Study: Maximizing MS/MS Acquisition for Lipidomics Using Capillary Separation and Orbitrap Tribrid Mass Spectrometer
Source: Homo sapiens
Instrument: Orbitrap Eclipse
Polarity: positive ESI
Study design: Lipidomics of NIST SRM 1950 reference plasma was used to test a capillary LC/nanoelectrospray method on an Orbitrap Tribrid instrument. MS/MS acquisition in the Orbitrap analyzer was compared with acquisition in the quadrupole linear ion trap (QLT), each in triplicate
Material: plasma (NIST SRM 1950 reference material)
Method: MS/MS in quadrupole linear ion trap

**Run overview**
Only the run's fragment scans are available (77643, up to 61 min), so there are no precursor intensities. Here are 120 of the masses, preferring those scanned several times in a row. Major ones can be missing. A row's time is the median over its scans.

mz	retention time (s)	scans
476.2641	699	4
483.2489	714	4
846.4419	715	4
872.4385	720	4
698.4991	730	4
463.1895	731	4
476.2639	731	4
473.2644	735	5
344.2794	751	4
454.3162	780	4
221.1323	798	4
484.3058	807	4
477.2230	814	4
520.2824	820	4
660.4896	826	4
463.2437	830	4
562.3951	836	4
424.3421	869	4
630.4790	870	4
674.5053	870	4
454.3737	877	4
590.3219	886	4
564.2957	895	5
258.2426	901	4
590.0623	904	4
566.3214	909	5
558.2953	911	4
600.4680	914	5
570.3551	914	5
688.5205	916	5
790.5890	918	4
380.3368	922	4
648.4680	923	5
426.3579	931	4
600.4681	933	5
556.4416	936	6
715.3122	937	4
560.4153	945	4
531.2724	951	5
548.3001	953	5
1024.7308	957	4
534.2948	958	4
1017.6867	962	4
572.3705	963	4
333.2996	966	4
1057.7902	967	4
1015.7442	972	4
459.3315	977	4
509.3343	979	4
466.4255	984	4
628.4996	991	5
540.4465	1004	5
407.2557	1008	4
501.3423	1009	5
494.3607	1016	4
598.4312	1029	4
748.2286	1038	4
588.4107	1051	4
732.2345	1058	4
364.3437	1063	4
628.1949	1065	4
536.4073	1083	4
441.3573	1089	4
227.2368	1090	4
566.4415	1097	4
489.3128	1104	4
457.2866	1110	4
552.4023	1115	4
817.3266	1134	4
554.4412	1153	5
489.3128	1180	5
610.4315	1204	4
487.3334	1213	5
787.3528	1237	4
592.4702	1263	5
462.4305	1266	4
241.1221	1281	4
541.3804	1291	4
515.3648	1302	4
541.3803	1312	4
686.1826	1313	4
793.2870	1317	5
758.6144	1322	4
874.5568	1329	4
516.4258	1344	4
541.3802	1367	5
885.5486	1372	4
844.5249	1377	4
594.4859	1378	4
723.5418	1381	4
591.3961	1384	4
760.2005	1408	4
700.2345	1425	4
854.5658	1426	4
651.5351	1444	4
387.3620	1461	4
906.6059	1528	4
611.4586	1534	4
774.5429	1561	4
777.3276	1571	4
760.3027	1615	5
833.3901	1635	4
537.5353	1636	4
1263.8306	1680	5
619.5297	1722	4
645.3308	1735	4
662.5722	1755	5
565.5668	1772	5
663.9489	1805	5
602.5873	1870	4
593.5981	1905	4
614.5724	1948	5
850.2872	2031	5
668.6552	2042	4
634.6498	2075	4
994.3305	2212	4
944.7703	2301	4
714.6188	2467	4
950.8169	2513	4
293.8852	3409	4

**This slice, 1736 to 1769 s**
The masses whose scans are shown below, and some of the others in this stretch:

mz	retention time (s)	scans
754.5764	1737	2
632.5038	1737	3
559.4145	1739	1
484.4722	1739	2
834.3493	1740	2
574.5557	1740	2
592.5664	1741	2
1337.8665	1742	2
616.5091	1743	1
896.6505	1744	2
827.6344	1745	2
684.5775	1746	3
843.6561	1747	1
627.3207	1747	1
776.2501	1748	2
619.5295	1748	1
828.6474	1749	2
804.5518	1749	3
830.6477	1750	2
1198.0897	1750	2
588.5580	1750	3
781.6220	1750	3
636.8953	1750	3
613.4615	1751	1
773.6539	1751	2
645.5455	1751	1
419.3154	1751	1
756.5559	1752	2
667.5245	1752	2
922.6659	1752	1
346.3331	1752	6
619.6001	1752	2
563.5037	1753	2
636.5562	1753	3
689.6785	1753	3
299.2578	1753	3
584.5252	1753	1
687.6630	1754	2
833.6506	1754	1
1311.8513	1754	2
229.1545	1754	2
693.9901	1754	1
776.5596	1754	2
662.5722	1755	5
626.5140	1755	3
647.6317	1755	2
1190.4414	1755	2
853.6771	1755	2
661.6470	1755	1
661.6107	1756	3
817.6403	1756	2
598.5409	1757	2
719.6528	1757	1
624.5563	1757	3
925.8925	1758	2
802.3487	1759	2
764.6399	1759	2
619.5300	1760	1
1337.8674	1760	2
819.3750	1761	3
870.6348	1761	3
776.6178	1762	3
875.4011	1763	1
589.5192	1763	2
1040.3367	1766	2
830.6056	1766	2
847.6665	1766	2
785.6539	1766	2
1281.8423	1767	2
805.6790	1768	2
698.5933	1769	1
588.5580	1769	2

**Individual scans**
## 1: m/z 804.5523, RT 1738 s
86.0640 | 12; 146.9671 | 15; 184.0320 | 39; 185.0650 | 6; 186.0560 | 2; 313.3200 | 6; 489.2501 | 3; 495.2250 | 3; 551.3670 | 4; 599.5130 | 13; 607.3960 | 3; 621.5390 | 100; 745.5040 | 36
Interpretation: Tentatively the lipid PC 36:4 (C44H80NO8P, [M+Na]+). A better scan would help confirm this.
Annotated peaks: m/z 621.5390 C37H74NaO5+

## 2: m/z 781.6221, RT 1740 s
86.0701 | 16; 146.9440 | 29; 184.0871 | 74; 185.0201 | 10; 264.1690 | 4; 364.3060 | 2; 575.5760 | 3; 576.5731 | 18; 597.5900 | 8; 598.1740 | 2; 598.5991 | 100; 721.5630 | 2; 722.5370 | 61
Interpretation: Tentatively the lipid SM 40:4;O2 (C45H85N2O6P, [M+H]+). A better scan would help confirm this.
Annotated peaks: m/z 184.0871 C13H12O+• | m/z 185.0201 C4H10O6P+ | m/z 597.5900 C37H77N2O3+

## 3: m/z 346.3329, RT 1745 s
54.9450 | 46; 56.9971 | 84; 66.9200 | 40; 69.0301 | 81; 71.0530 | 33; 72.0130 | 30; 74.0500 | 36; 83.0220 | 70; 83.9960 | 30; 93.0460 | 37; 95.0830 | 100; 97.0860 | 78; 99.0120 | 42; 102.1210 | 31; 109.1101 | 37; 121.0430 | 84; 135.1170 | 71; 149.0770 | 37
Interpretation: Not annotated.

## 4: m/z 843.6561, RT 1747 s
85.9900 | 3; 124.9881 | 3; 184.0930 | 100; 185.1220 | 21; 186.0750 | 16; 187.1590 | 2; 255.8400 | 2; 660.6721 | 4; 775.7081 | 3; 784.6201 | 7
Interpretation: Tentative composition C47H92N2O8P+. This ion alone may not settle the call.

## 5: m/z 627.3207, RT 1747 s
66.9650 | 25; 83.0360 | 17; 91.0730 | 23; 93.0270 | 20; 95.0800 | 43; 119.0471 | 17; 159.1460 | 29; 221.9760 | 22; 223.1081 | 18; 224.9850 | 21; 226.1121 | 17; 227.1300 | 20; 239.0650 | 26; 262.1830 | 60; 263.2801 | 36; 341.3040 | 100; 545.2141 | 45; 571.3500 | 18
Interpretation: Unassigned.

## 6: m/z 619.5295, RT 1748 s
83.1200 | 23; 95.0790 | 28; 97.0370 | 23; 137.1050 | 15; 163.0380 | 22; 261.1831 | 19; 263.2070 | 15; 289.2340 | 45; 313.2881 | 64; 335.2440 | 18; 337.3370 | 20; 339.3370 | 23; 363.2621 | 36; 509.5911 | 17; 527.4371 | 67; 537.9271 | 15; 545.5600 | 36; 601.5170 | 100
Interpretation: Tentative composition C39H71O5+.

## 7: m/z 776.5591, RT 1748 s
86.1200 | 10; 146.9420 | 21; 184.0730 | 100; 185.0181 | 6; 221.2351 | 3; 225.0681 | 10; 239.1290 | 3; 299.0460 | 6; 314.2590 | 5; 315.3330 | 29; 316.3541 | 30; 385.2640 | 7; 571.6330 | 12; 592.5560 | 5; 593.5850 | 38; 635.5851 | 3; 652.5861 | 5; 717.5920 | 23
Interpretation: Tentative composition C45H79NO7P+.

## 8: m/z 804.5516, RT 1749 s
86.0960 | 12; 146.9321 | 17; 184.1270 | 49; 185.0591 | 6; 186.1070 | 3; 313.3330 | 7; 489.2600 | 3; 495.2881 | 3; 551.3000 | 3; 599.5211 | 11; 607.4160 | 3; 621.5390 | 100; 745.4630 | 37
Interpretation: Tentative composition C44H80NNaO8P+. A better scan would help confirm this.

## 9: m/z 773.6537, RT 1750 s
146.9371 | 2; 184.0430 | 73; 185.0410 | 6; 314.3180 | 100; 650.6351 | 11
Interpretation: Tentatively the lipid SM 39:1;O2 (C44H89N2O6P, [M+H]+).

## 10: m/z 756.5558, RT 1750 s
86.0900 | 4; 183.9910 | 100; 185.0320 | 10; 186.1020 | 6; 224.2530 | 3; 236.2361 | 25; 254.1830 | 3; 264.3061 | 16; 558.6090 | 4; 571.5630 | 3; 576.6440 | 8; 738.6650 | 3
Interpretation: Probably PC 34:3, C42H78NO8P, as [M+H]+. A better scan would help confirm this.
Annotated peaks: m/z 183.9910 C7H5O4P+• | m/z 236.2361 C16H30N+

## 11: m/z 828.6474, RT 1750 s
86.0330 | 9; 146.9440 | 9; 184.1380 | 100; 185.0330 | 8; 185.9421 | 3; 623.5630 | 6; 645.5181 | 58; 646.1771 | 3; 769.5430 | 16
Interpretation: Ion formula C47H91NO8P+; adduct and structure open. A better scan would help confirm this.

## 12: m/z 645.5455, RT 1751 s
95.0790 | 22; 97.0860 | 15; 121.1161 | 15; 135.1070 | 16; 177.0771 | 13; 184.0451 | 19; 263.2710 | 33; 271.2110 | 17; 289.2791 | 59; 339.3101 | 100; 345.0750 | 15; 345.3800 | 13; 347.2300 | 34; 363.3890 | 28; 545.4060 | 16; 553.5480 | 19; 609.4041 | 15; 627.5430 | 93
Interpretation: No confident match or formula.

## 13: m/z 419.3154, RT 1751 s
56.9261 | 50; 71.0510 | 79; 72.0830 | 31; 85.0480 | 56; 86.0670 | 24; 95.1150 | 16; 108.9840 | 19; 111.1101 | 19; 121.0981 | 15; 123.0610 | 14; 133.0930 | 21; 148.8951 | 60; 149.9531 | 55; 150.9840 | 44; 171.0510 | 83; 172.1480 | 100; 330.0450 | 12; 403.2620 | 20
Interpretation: Tentative composition C26H43O4+. Some main peaks are unassigned, so the spectrum may be mixed.

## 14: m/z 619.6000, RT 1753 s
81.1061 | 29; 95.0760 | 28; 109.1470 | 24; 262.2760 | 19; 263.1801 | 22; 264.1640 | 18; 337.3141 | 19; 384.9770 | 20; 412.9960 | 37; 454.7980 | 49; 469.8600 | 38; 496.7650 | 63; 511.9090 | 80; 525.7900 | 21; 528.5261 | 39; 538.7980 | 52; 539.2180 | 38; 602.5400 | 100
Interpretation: No confident match or formula.

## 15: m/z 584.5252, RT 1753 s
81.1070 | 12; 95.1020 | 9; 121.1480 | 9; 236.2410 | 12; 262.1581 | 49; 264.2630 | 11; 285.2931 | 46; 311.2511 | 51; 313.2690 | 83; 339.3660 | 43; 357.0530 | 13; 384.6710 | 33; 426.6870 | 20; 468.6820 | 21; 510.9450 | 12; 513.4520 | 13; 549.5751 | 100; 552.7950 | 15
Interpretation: Tentative composition C35H70NO5+. Some main peaks are unassigned, so the spectrum may be mixed.

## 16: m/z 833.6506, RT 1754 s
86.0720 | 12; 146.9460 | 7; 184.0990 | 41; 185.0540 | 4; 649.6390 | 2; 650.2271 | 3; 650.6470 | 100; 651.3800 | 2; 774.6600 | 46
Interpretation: C47H91N2NaO6P+; most likely C47H91N2O6P as [M+Na]+. No structure assigned. Class: Sphingolipids. A better scan would help confirm this.

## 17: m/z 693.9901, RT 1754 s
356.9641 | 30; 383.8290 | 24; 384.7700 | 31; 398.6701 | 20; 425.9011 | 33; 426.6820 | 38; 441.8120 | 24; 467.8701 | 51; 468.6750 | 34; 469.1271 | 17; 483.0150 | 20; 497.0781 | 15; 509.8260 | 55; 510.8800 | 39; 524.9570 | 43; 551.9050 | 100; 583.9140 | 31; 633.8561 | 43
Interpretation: Likely inorganic or metal-containing ion.

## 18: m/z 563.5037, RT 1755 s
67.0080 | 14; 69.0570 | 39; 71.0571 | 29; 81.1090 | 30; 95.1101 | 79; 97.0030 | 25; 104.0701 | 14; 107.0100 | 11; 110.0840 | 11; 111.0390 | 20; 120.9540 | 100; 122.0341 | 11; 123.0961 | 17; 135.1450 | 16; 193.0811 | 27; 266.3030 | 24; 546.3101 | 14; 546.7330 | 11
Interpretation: Not annotated.

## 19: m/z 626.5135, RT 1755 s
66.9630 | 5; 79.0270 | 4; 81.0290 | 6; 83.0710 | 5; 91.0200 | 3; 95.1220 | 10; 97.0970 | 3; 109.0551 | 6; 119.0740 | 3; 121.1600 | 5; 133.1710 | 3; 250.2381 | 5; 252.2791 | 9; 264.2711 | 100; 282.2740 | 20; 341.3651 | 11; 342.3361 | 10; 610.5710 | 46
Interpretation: Tentative composition C40H68NO4+.

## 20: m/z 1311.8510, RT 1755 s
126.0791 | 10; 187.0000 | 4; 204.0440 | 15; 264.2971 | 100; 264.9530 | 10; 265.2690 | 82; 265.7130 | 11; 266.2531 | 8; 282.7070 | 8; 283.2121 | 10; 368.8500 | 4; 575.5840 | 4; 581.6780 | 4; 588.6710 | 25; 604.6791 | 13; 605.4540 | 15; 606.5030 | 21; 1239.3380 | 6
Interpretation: Ion formula C66H123N2O23+; adduct and structure open. A better scan would help confirm this. Some main peaks are unassigned, so the spectrum may be mixed.

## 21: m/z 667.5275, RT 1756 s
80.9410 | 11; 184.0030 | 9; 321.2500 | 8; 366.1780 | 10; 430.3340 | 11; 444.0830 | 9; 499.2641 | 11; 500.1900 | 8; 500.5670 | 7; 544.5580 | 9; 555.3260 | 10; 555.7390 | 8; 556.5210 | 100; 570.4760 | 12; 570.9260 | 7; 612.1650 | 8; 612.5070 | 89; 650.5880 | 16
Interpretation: Tentative composition C41H72NaO5+.
Annotated peaks: m/z 556.5210 C38H68O2+• | m/z 612.5070 C38H69NaO4+•

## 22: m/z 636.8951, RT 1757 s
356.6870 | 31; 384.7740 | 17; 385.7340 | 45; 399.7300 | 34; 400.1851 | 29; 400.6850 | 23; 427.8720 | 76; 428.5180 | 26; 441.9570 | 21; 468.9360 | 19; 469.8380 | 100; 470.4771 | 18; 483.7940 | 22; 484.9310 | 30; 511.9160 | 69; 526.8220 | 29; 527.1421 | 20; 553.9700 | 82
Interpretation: Likely inorganic or metal-containing ion.

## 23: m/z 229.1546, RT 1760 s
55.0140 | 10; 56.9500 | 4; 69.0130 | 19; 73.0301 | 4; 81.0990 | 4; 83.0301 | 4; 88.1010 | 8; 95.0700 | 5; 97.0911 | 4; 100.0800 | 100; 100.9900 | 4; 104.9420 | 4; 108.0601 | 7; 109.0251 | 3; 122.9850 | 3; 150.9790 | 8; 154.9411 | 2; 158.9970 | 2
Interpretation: Tentative composition C11H21N2O3+. A better scan would help confirm this. Some main peaks are unassigned, so the spectrum may be mixed.

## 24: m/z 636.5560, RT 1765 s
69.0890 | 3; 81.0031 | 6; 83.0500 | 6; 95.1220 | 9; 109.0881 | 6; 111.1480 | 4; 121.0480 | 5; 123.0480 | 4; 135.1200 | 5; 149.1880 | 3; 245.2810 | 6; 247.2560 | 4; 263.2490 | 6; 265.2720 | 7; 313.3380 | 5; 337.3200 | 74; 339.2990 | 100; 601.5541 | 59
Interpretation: Tentative composition C39H74NO5+. Some main peaks are unassigned, so the spectrum may be mixed.

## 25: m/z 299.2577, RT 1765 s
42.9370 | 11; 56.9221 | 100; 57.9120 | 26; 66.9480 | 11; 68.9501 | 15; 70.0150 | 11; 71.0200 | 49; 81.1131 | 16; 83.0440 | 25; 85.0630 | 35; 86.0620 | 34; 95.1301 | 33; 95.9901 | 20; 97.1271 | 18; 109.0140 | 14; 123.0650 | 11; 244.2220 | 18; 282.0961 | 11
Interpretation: Tentative composition C18H35O3+. A better scan would help confirm this. Some main peaks are unassigned, so the spectrum may be mixed.

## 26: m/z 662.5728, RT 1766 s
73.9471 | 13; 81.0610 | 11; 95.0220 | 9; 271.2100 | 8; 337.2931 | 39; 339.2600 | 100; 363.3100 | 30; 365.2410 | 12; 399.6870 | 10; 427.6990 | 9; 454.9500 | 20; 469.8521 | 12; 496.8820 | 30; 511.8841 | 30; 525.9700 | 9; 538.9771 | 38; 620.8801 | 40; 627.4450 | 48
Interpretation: Tentative composition C41H76NO5+. Some main peaks are unassigned, so the spectrum may be mixed.

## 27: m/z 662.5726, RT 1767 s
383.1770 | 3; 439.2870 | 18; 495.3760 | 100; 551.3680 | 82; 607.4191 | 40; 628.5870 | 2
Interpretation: Tentative composition C41H76NO5+. A better scan would help confirm this. Some main peaks are unassigned, so the spectrum may be mixed.

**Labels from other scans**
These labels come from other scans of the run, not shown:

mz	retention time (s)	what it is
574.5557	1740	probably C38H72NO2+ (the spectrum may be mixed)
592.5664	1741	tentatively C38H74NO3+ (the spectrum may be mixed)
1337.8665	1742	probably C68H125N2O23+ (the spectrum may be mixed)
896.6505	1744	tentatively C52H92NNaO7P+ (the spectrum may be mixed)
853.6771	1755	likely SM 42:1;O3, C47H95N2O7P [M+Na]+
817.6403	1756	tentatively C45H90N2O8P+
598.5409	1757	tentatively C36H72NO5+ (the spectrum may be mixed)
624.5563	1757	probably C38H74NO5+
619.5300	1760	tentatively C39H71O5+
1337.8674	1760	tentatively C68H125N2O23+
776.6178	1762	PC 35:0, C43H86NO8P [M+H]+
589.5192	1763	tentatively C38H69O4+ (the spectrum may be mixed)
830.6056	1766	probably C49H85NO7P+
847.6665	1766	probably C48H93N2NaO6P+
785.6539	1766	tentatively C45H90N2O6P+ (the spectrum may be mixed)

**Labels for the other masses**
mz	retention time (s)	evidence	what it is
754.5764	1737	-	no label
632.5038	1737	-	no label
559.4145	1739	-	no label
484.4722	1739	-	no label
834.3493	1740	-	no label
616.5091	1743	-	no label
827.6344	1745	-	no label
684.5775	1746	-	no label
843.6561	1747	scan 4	tentatively C47H92N2O8P+
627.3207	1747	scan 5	no label
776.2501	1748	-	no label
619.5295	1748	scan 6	tentatively C39H71O5+
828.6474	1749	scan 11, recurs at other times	probably C47H91NO8P+ (perhaps background, or a peak's tail)
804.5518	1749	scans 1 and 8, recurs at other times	tentatively PC 36:4, C44H80NO8P [M+Na]+ (perhaps background, or a peak's tail)
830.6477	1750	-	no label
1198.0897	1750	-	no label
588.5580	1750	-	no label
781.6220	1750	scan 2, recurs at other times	tentatively SM 40:4;O2, C45H85N2O6P [M+H]+ (perhaps background, or a peak's tail)
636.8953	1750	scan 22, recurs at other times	probably an inorganic or metal-containing ion (perhaps background, or a peak's tail)
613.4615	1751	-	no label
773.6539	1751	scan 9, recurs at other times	tentatively SM 39:1;O2, C44H89N2O6P [M+H]+ (perhaps background, or a peak's tail)
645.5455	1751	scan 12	no label
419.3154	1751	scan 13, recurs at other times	tentatively C26H43O4+ (the spectrum may be mixed) (perhaps background, or a peak's tail)
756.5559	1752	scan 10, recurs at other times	likely PC 34:3, C42H78NO8P [M+H]+ (perhaps background, or a peak's tail)
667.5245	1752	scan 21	tentatively C41H72NaO5+
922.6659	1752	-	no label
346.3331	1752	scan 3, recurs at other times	no label (perhaps background, or a peak's tail)
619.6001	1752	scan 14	no label
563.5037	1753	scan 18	no label
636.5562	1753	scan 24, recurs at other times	tentatively C39H74NO5+ (the spectrum may be mixed) (perhaps background, or a peak's tail)
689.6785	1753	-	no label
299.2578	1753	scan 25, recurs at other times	tentatively C18H35O3+ (the spectrum may be mixed) (perhaps background, or a peak's tail)
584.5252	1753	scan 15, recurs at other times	tentatively C35H70NO5+ (the spectrum may be mixed) (perhaps background, or a peak's tail)
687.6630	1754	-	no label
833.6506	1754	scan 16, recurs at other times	probably C47H91N2O6P [M+Na]+ (perhaps background, or a peak's tail)
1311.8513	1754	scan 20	probably C66H123N2O23+ (the spectrum may be mixed)
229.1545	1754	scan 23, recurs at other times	tentatively C11H21N2O3+ (the spectrum may be mixed) (perhaps background, or a peak's tail)
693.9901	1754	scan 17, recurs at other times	probably an inorganic or metal-containing ion (perhaps background, or a peak's tail)
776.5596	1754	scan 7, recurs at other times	tentatively C45H79NO7P+ (perhaps background, or a peak's tail)
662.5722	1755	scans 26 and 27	tentatively C41H76NO5+ (the spectrum may be mixed)
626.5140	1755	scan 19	tentatively C40H68NO4+
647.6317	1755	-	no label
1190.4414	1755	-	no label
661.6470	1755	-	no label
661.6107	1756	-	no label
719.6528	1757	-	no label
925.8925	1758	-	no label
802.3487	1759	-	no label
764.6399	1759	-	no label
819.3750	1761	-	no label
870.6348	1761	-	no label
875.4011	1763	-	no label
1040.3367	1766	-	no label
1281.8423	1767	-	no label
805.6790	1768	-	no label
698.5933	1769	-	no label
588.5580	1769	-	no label